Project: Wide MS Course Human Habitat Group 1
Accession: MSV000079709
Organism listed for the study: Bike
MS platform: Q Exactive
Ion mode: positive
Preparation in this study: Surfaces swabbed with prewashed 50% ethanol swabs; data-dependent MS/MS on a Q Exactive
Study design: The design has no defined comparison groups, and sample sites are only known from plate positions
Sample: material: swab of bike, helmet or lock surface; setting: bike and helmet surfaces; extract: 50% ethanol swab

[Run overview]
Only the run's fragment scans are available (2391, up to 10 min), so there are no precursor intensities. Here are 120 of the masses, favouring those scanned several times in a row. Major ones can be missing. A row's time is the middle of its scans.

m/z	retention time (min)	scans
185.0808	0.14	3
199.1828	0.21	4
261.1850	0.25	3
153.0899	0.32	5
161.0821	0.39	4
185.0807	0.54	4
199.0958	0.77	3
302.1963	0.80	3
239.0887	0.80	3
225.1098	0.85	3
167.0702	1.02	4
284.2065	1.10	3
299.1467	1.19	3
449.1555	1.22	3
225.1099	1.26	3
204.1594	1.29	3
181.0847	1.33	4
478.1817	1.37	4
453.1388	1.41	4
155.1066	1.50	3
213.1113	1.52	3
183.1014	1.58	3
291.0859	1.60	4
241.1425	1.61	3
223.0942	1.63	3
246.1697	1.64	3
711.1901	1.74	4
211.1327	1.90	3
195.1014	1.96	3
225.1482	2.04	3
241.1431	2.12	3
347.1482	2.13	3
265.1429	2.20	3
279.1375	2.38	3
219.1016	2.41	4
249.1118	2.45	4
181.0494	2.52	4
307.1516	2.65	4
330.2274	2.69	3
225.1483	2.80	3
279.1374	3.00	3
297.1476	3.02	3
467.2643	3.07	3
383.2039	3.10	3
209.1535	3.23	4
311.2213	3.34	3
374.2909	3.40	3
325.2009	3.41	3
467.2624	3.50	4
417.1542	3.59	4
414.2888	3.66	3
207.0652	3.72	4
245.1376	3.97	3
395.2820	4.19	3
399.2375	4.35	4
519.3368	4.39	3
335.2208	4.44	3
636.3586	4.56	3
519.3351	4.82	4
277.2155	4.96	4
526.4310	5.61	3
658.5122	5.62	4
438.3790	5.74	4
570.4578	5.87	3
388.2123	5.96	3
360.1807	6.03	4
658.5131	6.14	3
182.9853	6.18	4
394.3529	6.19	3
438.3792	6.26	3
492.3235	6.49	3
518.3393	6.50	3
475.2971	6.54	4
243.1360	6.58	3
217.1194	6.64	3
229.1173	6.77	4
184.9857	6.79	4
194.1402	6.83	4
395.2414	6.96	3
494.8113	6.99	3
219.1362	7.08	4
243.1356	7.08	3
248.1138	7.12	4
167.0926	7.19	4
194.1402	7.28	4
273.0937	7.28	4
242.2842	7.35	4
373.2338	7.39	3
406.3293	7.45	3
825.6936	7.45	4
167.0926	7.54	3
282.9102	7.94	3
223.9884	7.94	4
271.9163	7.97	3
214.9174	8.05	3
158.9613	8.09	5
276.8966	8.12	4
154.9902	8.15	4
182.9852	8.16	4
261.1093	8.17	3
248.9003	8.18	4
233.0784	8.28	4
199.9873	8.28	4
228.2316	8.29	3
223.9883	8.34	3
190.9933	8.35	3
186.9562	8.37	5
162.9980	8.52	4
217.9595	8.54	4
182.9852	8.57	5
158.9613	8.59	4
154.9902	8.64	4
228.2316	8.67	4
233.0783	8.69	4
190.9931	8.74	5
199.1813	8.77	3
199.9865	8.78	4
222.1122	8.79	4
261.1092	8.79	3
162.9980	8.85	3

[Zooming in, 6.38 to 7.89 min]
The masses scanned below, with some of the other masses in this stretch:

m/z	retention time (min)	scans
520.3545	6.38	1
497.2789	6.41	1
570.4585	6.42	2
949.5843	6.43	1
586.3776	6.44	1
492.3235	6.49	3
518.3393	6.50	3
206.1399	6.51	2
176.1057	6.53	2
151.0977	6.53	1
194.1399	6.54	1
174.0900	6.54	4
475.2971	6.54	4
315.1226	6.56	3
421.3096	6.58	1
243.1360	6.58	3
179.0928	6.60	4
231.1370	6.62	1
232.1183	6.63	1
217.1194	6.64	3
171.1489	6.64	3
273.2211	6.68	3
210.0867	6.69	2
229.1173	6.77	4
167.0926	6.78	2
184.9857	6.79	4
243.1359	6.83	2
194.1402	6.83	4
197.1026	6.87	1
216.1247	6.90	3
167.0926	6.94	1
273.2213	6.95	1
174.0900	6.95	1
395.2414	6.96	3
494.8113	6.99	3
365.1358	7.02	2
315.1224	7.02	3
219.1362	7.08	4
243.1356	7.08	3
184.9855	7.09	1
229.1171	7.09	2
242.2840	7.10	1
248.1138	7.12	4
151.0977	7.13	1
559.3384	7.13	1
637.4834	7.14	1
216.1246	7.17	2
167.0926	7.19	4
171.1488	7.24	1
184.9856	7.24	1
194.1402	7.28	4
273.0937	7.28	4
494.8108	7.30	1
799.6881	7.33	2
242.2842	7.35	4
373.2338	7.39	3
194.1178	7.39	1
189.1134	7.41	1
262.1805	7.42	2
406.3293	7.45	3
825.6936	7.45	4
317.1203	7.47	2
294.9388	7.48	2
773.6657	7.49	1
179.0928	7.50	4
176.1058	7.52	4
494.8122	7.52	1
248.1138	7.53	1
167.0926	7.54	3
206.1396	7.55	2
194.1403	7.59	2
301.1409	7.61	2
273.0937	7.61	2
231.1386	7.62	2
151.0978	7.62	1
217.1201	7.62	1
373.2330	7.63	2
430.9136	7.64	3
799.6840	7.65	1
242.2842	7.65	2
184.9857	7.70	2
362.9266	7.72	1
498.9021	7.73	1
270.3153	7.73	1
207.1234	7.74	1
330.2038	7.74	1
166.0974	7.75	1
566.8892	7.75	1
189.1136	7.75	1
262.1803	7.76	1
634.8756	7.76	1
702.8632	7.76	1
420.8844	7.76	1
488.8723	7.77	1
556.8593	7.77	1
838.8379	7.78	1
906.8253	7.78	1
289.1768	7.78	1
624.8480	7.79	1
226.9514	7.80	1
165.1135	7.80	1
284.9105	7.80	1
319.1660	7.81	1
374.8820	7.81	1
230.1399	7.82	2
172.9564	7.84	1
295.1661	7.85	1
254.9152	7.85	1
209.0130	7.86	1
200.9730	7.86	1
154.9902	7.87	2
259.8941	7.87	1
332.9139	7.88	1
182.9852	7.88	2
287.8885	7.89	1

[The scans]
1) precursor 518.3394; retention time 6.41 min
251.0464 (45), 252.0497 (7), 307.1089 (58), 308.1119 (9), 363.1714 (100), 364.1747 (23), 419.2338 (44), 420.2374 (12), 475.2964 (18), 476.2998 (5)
Tentative composition C30H49NO4P+. (p = 0.70).
Assigned peaks:
- 251.0464: C12H12O4P+
- 307.1089: C16H20O4P+
- 363.1714: C20H28O4P+
- 419.2338: C24H36O4P+ loss of C6H13N
- 475.2964: C28H44O4P+ loss of C2H5N

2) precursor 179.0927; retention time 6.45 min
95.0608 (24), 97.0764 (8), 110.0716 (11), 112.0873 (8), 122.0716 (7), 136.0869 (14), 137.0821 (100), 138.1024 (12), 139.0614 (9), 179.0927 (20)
Likely formula C8H10N4O ([M+H]+, ion C8H11N4O+). (p = 0.84).
Assigned peaks:
- 95.0608: C5H7N2+ loss of C3H4N2O
- 97.0764: C5H9N2+ loss of C3H2N2O
- 110.0716: C5H8N3+ loss of C3H3NO
- 112.0873: C5H10N3+ loss of C3HNO
- 122.0716: C6H8N3+ loss of C2H3NO
- 136.0869: C7H10N3+ loss of HNCO
- 137.0821: C6H9N4+ loss of C2H2O
- 139.0614: C5H7N4O+ loss of C3H4
- 179.0927: C8H11N4O+ (precursor)

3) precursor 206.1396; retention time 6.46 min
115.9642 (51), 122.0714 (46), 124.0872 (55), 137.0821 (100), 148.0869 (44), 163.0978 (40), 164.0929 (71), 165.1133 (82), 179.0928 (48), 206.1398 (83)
Tentative composition C10H16N5+. (p = 0.68).
Assigned peaks:
- 122.0714: C6H8N3+ loss of C4H8N2
- 124.0872: C6H10N3+ loss of C4H6N2
- 137.0821: C6H9N4+ loss of C4H7N
- 148.0869: C8H10N3+ loss of C2H6N2
- 163.0978: C8H11N4+ loss of C2H5N
- 164.0929: C7H10N5+ loss of C3H6
- 165.1133: C8H13N4+ loss of C2H3N
- 206.1398: C10H16N5+ (precursor)

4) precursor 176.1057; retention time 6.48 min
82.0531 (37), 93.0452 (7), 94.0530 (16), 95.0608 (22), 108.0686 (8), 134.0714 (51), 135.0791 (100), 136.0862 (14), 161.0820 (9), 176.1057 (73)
Small ions: 161.0820 C8H9N4+, 136.0862 C7H10N3+, 134.0714 C7H8N3+. No formula scored well. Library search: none.

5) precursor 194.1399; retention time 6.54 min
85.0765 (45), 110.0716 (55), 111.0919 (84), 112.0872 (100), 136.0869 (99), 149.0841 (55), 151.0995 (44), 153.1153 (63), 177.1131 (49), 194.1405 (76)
The ion is C9H16N5+.

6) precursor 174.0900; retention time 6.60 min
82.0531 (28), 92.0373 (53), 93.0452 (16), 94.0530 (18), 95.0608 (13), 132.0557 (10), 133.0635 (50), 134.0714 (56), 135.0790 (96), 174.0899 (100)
Small ions: 134.0714 C7H8N3+, 132.0557 C7H6N3+, 95.0608 C5H7N2+. No formula scored well. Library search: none.

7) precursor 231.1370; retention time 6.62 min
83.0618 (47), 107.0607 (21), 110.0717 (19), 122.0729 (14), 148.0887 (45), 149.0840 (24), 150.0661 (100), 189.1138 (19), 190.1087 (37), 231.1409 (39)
No formula scored well. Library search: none.

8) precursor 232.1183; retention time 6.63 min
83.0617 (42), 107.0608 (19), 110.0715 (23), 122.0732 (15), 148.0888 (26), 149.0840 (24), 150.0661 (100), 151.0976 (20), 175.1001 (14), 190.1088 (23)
Tentative composition C11H14N5O+. This ion alone may not settle the call. (p = 0.82).
Assigned peaks:
- 107.0608: C6H7N2+
- 110.0715: C5H8N3+
- 122.0732: C8H10O+•
- 149.0840: C9H11NO+•
- 150.0661: C7H8N3O+ loss of C4H6N2
- 151.0976: C7H11N4+ loss of C4H3NO
- 190.1088: C9H12N5+ loss of C2H2O

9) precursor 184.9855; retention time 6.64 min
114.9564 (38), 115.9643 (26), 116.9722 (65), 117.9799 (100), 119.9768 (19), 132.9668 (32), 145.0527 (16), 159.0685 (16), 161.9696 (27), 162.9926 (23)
Likely inorganic or metal-containing ion. (p = 0.80)

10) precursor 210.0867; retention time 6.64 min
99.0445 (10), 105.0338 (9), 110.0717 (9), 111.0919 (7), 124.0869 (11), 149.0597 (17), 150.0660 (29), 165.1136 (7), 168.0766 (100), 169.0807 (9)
Tentative composition C9H12N3O3+. (p = 0.85).
Assigned peaks:
- 99.0445: C5H7O2+
- 105.0338: C7H5O+
- 110.0717: C5H8N3+
- 111.0919: C6H11N2+ loss of C3HNO3
- 124.0869: C6H10N3+ loss of C3H2O3
- 150.0660: C7H8N3O+ loss of C2H4O2
- 168.0766: C7H10N3O2+ loss of C2H2O

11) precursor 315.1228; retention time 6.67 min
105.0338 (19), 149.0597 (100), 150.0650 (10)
[M+H]+ of C18H18O5; probably Diethylene glycol dibenzoate, O=C(OCCOCCOC(=O)c1ccccc1)c1ccccc1 or a near isomer. (p = 0.89).
Ranked candidates for C18H18O5 [M+H]+:
- 0.42 Diethylene glycol dibenzoate, O=C(OCCOCCOC(=O)c1ccccc1)c1ccccc1
- 0.58 something else
Assigned peaks:
- 105.0338: C7H5O+
- 149.0597: C9H9O2+

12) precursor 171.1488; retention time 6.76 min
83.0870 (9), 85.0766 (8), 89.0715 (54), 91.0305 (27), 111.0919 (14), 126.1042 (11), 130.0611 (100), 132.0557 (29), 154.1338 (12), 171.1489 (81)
Tentative composition C9H19N2O+. This spectrum alone may not be enough to confirm it.

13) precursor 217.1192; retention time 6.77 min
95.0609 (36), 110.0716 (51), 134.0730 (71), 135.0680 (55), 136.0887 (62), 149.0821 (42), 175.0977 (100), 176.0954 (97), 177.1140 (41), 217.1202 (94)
Tentative composition C10H13N6+. A better scan would help confirm this.

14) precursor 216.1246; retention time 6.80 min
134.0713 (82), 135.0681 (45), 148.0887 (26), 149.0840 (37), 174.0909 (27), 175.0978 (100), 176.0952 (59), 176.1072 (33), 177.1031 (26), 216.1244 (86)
The ion is C11H14N5+. A better scan would help confirm this.

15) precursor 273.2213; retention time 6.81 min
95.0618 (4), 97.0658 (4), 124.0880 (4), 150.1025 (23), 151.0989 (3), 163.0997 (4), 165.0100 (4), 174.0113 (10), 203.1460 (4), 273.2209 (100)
Tentative composition C19H29O+. A better scan would help confirm this.

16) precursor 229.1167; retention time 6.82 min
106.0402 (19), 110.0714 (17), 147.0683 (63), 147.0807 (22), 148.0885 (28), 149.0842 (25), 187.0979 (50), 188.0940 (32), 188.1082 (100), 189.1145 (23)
Small ions: 110.0714 C5H8N3+. No formula scored well. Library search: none.

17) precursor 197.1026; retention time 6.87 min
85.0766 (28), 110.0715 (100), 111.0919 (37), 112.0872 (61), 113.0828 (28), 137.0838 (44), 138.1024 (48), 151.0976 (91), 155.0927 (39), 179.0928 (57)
Likely formula C8H12N4O2 ([M+H]+, ion C8H13N4O2+). (p = 0.84).
Ranked candidates for C8H12N4O2 [M+H]+:
- 0.09 2-acetamido-3-(1H-imidazol-5-yl)propanamide, CC(=O)NC(Cc1cnc[nH]1)C(N)=O
- 0.06 N-acetyl-2-amino-3-(1H-imidazol-5-yl)propanamide, CC(=O)NC(=O)C(N)Cc1cnc[nH]1
- 0.03 CC(=N)NC(Cc1cnc[nH]1)C(=O)O (in silico)
- 0.82 something else
Assigned peaks:
- 85.0766: C4H9N2+
- 110.0715: C5H8N3+ loss of C3H5NO2
- 111.0919: C6H11N2+ loss of C2H2N2O2
- 112.0872: C5H10N3+ loss of C3H3NO2
- 113.0828: C4H9N4+ loss of C4H4O2
- 138.1024: C7H12N3+ loss of CHNO2
- 151.0976: C7H11N4+ loss of CH2O2
- 155.0927: C6H11N4O+ loss of C2H2O
- 179.0928: C8H11N4O+ loss of H2O

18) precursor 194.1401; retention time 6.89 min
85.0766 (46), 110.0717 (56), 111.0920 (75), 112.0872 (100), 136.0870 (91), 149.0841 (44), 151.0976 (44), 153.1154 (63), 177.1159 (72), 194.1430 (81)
Ranked ion formulas (unconfirmed): C9H16N5+ 0.77. Top candidate: [M+H]+ of C9H15N5. If C9H16N5+: assigned product ions: 151.0976 C7H11N4+, 136.0870 C7H10N3+, 112.0872 C5H10N3+, 111.0920 C6H11N2+, 110.0717 C5H8N3+, 85.0766 C4H9N2+. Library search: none.

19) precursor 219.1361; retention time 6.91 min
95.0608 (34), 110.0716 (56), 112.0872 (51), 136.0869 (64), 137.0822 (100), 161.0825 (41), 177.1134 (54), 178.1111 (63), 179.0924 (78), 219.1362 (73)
Tentative composition C10H15N6+. This ion alone may not settle the call.

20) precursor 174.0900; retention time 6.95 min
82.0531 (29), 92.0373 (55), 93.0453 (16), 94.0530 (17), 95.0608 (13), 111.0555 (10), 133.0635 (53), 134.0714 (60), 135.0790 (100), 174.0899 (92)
Small ions: 134.0714 C7H8N3+. No formula scored well. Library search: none.

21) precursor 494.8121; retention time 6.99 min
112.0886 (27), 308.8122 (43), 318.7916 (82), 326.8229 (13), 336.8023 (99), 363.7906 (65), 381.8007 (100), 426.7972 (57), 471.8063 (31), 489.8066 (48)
Likely inorganic or metal-containing ion. (p = 0.80)

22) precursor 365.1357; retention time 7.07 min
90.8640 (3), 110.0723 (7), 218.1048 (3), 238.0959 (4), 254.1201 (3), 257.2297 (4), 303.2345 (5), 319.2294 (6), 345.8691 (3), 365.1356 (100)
The ion is C20H22NaO5+. This ion alone may not settle the call.

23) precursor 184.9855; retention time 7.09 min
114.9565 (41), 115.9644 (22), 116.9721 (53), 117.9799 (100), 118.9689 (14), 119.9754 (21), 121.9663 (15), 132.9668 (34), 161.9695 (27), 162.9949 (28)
Likely inorganic or metal-containing ion. (p = 0.80)

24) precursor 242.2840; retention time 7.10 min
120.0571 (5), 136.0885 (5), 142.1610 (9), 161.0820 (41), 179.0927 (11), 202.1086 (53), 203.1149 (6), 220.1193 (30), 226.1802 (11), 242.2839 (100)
Tentative composition C16H36N+. Some main peaks are unassigned, so the spectrum may be mixed.

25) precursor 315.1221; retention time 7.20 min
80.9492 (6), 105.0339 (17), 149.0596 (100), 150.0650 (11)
[M+H]+ of C18H18O5; probably Diethylene glycol dibenzoate, O=C(OCCOCCOC(=O)c1ccccc1)c1ccccc1 or a near isomer. (p = 0.89).
Ranked candidates for C18H18O5 [M+H]+:
- 0.42 Diethylene glycol dibenzoate, O=C(OCCOCCOC(=O)c1ccccc1)c1ccccc1
- 0.58 something else
Assigned peaks:
- 105.0339: C7H5O+
- 149.0596: C9H9O2+

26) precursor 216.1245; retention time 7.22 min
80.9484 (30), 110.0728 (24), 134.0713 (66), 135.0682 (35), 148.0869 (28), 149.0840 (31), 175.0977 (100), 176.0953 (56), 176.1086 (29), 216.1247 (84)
Tentative composition C11H14N5+. This spectrum alone may not be enough to confirm it.

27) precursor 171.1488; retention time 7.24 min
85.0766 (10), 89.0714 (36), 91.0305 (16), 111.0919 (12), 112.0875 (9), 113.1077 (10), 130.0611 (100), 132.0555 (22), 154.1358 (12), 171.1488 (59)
Tentative composition C9H19N2O+. A better scan would help confirm this. Some main peaks are unassigned, so the spectrum may be mixed.

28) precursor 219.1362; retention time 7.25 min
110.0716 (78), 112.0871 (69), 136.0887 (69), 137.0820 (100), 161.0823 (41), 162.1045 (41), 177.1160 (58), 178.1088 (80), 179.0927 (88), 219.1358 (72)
Tentative composition C10H15N6+. This ion alone may not settle the call.

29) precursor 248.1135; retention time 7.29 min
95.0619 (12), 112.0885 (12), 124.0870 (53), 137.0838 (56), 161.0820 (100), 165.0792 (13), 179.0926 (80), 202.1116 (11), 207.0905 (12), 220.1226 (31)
Tentative composition C11H14N5O2+. (p = 0.61).
Assigned peaks:
- 124.0870: C6H10N3+
- 137.0838: C8H11NO+•
- 161.0820: C8H9N4+ loss of C3H5NO2
- 165.0792: C9H11NO2+•
- 179.0926: C8H11N4O+ loss of C3H3NO

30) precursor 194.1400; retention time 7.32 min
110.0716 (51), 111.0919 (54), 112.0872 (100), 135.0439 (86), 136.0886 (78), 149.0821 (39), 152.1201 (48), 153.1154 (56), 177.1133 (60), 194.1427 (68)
The ion is C9H16N5+.

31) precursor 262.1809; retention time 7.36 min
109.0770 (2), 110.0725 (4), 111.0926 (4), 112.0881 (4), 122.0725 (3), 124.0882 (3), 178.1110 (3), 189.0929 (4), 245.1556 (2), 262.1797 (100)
Tentative composition C16H24NO2+. A better scan would help confirm this. (p = 0.75).
Assigned peaks:
- 122.0725: C8H10O+•
- 262.1797: C16H24NO2+ (precursor)

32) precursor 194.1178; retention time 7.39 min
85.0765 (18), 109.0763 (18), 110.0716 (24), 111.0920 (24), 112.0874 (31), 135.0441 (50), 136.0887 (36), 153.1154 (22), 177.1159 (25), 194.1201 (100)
Precursor loses C3H9N to 135.0441. Small ions: 85.0765 C4H9N2+. No formula scored well. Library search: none.

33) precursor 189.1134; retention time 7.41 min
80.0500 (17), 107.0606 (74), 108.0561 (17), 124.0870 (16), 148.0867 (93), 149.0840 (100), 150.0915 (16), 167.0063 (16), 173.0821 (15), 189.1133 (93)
Tentative composition C10H13N4+. (p = 0.88).
Assigned peaks:
- 80.0500: C5H6N+
- 107.0606: C6H7N2+ loss of C4H6N2
- 108.0561: C5H6N3+ loss of C5H7N
- 124.0870: C6H10N3+ loss of C4H3N
- 148.0867: C8H10N3+ loss of C2H3N
- 173.0821: C9H9N4+ loss of CH4
- 189.1133: C10H13N4+ (precursor)

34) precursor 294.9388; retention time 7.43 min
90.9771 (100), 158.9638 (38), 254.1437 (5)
Likely salt cluster ion. (p = 0.80)

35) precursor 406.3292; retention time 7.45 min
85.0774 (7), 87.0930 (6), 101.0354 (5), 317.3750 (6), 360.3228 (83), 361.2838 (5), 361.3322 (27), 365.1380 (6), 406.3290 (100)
Tentative composition C23H45NNaO3+. A better scan would help confirm this. (p = 0.82).
Ranked candidates for C23H45NO3 [M+Na]+:
- 0.10 11-(dodecanoylamino)undecanoic acid, CCCCCCCCCCCC(=O)NCCCCCCCCCCC(=O)O
- 0.03 Serinolamide A, CCCCCCCCCCCCCC=CCCC(=O)N(C)C(CO)COC
- 0.87 something else
Assigned peaks:
- 360.3228: C22H43NNaO+ loss of CH2O2
- 406.3290: C23H45NNaO3+ (precursor)

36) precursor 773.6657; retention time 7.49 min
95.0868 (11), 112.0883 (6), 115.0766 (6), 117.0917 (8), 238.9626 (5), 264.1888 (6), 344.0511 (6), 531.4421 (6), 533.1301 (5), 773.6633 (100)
Tentative composition C49H89O6+.

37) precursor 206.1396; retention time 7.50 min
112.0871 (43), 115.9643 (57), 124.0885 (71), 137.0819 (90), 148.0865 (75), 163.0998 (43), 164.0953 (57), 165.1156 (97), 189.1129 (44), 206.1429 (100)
Precursor loses NH3 to 189.1129. Small ions: 148.0865 C8H10N3+, 137.0819 C6H9N4+, 112.0871 C5H10N3+. No formula scored well. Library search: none.

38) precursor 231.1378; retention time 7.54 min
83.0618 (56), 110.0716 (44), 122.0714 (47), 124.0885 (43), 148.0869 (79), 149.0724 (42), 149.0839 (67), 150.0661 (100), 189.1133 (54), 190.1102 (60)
No formula scored well. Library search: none.

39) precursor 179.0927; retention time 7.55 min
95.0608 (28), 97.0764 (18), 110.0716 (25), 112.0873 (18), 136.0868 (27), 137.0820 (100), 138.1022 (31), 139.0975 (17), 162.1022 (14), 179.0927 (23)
Likely formula C8H10N4O ([M+H]+, ion C8H11N4O+). (p = 0.82).
Assigned peaks:
- 95.0608: C5H7N2+ loss of C3H4N2O
- 97.0764: C5H9N2+ loss of C3H2N2O
- 110.0716: C5H8N3+ loss of C3H3NO
- 112.0873: C5H10N3+ loss of C3HNO
- 136.0868: C7H10N3+ loss of HNCO
- 137.0820: C6H9N4+ loss of C2H2O
- 179.0927: C8H11N4O+ (precursor)

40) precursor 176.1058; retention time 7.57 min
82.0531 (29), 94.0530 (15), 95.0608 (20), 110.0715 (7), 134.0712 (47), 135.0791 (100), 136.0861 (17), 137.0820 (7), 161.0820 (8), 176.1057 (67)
Small ions: 161.0820 C8H9N4+, 137.0820 C6H9N4+, 134.0712 C7H8N3+, 110.0715 C5H8N3+. No formula scored well. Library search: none.

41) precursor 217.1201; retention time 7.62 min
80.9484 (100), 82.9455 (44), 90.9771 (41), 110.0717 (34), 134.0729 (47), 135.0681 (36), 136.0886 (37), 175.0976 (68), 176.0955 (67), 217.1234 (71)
No formula scored well. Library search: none.

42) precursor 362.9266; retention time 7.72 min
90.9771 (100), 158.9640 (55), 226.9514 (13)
Likely salt cluster ion. (p = 0.94)

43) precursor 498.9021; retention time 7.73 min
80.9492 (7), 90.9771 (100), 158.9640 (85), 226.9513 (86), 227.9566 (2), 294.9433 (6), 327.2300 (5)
Likely salt cluster ion. (p = 0.96)

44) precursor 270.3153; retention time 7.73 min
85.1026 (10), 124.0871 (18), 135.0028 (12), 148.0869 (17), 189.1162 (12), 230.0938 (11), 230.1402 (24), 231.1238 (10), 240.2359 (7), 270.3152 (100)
Tentative composition C18H40N+.

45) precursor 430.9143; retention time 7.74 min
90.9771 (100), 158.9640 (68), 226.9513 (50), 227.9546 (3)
Likely salt cluster ion. (p = 0.84)

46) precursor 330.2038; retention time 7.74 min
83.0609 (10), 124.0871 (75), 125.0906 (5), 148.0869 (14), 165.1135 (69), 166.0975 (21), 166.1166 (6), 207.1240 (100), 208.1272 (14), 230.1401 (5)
Small ions: 166.0975 C8H12N3O+, 165.1135 C8H13N4+, 124.0871 C6H10N3+, 83.0609 C4H7N2+. No formula scored well. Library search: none.

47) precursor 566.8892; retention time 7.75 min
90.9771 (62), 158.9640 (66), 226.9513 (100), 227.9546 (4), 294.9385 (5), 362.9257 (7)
Likely salt cluster ion. (p = 0.80)

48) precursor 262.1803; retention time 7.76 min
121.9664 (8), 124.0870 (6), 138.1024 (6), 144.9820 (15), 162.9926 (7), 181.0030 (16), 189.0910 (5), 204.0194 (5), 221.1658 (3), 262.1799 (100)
Tentative composition C16H24NO2+. A better scan would help confirm this.

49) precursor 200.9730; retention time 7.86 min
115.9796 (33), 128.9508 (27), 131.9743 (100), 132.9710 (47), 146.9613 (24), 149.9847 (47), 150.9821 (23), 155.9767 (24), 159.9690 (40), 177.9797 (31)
Probably not a sample metabolite as such: iron adduct ion, FeC5H7NO4+. (p = 0.97)

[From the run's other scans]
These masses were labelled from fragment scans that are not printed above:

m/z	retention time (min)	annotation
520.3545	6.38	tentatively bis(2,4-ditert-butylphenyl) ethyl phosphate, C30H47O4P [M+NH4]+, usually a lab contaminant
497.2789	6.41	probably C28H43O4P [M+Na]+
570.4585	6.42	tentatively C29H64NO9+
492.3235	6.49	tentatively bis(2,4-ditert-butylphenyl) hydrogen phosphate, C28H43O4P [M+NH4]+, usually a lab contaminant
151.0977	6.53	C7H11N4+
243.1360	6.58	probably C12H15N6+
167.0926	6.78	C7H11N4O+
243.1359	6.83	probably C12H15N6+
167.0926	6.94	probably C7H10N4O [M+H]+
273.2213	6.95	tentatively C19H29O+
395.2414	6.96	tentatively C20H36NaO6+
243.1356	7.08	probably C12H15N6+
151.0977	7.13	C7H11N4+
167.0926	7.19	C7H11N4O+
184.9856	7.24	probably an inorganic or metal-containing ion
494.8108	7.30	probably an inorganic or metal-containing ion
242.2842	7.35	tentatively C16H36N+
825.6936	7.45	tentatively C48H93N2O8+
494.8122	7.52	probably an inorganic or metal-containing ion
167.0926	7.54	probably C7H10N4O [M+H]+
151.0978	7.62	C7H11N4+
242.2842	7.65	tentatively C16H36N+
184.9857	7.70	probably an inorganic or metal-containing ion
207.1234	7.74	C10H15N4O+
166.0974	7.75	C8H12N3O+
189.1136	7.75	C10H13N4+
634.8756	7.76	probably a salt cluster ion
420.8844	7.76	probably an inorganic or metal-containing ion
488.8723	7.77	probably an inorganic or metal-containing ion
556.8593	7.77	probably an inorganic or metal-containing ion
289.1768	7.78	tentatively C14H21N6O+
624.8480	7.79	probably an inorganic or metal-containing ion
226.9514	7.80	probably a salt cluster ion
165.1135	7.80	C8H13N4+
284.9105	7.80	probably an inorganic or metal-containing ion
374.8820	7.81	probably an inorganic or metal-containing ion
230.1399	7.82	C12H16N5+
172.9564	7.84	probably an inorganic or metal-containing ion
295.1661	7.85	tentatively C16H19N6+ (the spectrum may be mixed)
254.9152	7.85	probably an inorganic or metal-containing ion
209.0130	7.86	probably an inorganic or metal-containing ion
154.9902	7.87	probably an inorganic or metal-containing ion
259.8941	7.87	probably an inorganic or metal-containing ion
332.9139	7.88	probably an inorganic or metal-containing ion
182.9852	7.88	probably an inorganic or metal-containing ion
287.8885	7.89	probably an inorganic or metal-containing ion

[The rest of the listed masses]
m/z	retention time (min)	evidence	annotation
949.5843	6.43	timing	probably [2M+H]+ of the molecule that gives 492.3235 (C28H43O4P), usually a lab contaminant
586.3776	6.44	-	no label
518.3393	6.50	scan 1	tentatively C30H49NO4P+
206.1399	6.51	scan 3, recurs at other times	tentatively C10H16N5+ (perhaps background, or a peak's tail)
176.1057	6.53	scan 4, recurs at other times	no label (perhaps background, or a peak's tail)
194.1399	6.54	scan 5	probably C9H16N5+
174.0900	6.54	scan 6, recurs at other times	no label (perhaps background, or a peak's tail)
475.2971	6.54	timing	probably [M+H]+ of the molecule that gives 492.3235 (C28H43O4P), usually a lab contaminant
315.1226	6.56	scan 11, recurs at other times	likely Diethylene glycol dibenzoate or an isomer, C18H18O5 [M+H]+, usually a lab contaminant (perhaps background, or a peak's tail)
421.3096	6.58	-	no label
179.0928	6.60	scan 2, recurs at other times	probably C8H10N4O [M+H]+ (perhaps background, or a peak's tail)
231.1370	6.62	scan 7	no label
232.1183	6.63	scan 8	tentatively C11H14N5O+
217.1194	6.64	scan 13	tentatively C10H13N6+
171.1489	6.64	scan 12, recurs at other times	tentatively C9H19N2O+ (perhaps background, or a peak's tail)
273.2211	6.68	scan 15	tentatively C19H29O+
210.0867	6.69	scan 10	tentatively C9H12N3O3+
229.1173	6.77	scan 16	no label
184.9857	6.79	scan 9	probably an inorganic or metal-containing ion
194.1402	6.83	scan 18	no label
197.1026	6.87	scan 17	probably C8H12N4O2 [M+H]+
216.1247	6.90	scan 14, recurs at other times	probably C11H14N5+ (perhaps background, or a peak's tail)
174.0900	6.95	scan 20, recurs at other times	no label (perhaps background, or a peak's tail)
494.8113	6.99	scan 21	probably an inorganic or metal-containing ion
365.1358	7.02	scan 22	probably C20H22NaO5+
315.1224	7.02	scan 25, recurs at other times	likely Diethylene glycol dibenzoate or an isomer, C18H18O5 [M+H]+, usually a lab contaminant (perhaps background, or a peak's tail)
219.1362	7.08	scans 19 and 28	tentatively C10H15N6+
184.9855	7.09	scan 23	probably an inorganic or metal-containing ion
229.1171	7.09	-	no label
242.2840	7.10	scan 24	tentatively C16H36N+ (the spectrum may be mixed)
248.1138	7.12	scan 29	tentatively C11H14N5O2+
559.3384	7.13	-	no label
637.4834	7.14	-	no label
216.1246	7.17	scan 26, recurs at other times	tentatively C11H14N5+ (perhaps background, or a peak's tail)
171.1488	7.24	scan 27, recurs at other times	tentatively C9H19N2O+ (the spectrum may be mixed) (perhaps background, or a peak's tail)
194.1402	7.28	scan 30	probably C9H16N5+
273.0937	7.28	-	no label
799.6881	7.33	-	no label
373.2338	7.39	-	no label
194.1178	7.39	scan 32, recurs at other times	no label (perhaps background, or a peak's tail)
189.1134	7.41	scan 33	tentatively C10H13N4+
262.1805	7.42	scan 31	tentatively C16H24NO2+
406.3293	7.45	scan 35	tentatively C23H45NNaO3+
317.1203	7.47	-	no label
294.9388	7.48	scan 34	probably a salt cluster ion
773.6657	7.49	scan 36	tentatively C49H89O6+
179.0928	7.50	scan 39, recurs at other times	probably C8H10N4O [M+H]+ (perhaps background, or a peak's tail)
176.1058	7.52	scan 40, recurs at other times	no label (perhaps background, or a peak's tail)
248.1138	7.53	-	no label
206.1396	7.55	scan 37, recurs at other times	no label (perhaps background, or a peak's tail)
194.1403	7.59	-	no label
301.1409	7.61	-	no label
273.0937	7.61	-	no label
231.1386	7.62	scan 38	no label
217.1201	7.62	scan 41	no label
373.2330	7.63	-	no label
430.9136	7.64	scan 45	probably a salt cluster ion
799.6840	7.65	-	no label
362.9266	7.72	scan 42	probably a salt cluster ion
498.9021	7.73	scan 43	probably a salt cluster ion
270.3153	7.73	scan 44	tentatively C18H40N+
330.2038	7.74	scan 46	no label
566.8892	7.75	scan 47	probably a salt cluster ion
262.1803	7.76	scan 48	tentatively C16H24NO2+
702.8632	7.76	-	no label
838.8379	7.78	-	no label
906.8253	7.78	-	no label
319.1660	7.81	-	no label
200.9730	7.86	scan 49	probably an iron adduct ion

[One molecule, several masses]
- At 6.49 min, 3 masses probably come from one molecule, tentatively bis(2,4-ditert-butylphenyl) hydrogen phosphate (C28H43O4P), usually a lab contaminant: 492.3235 [M+NH4]+, 475.2971 [M+H]+ and 949.5843 [2M+H]+.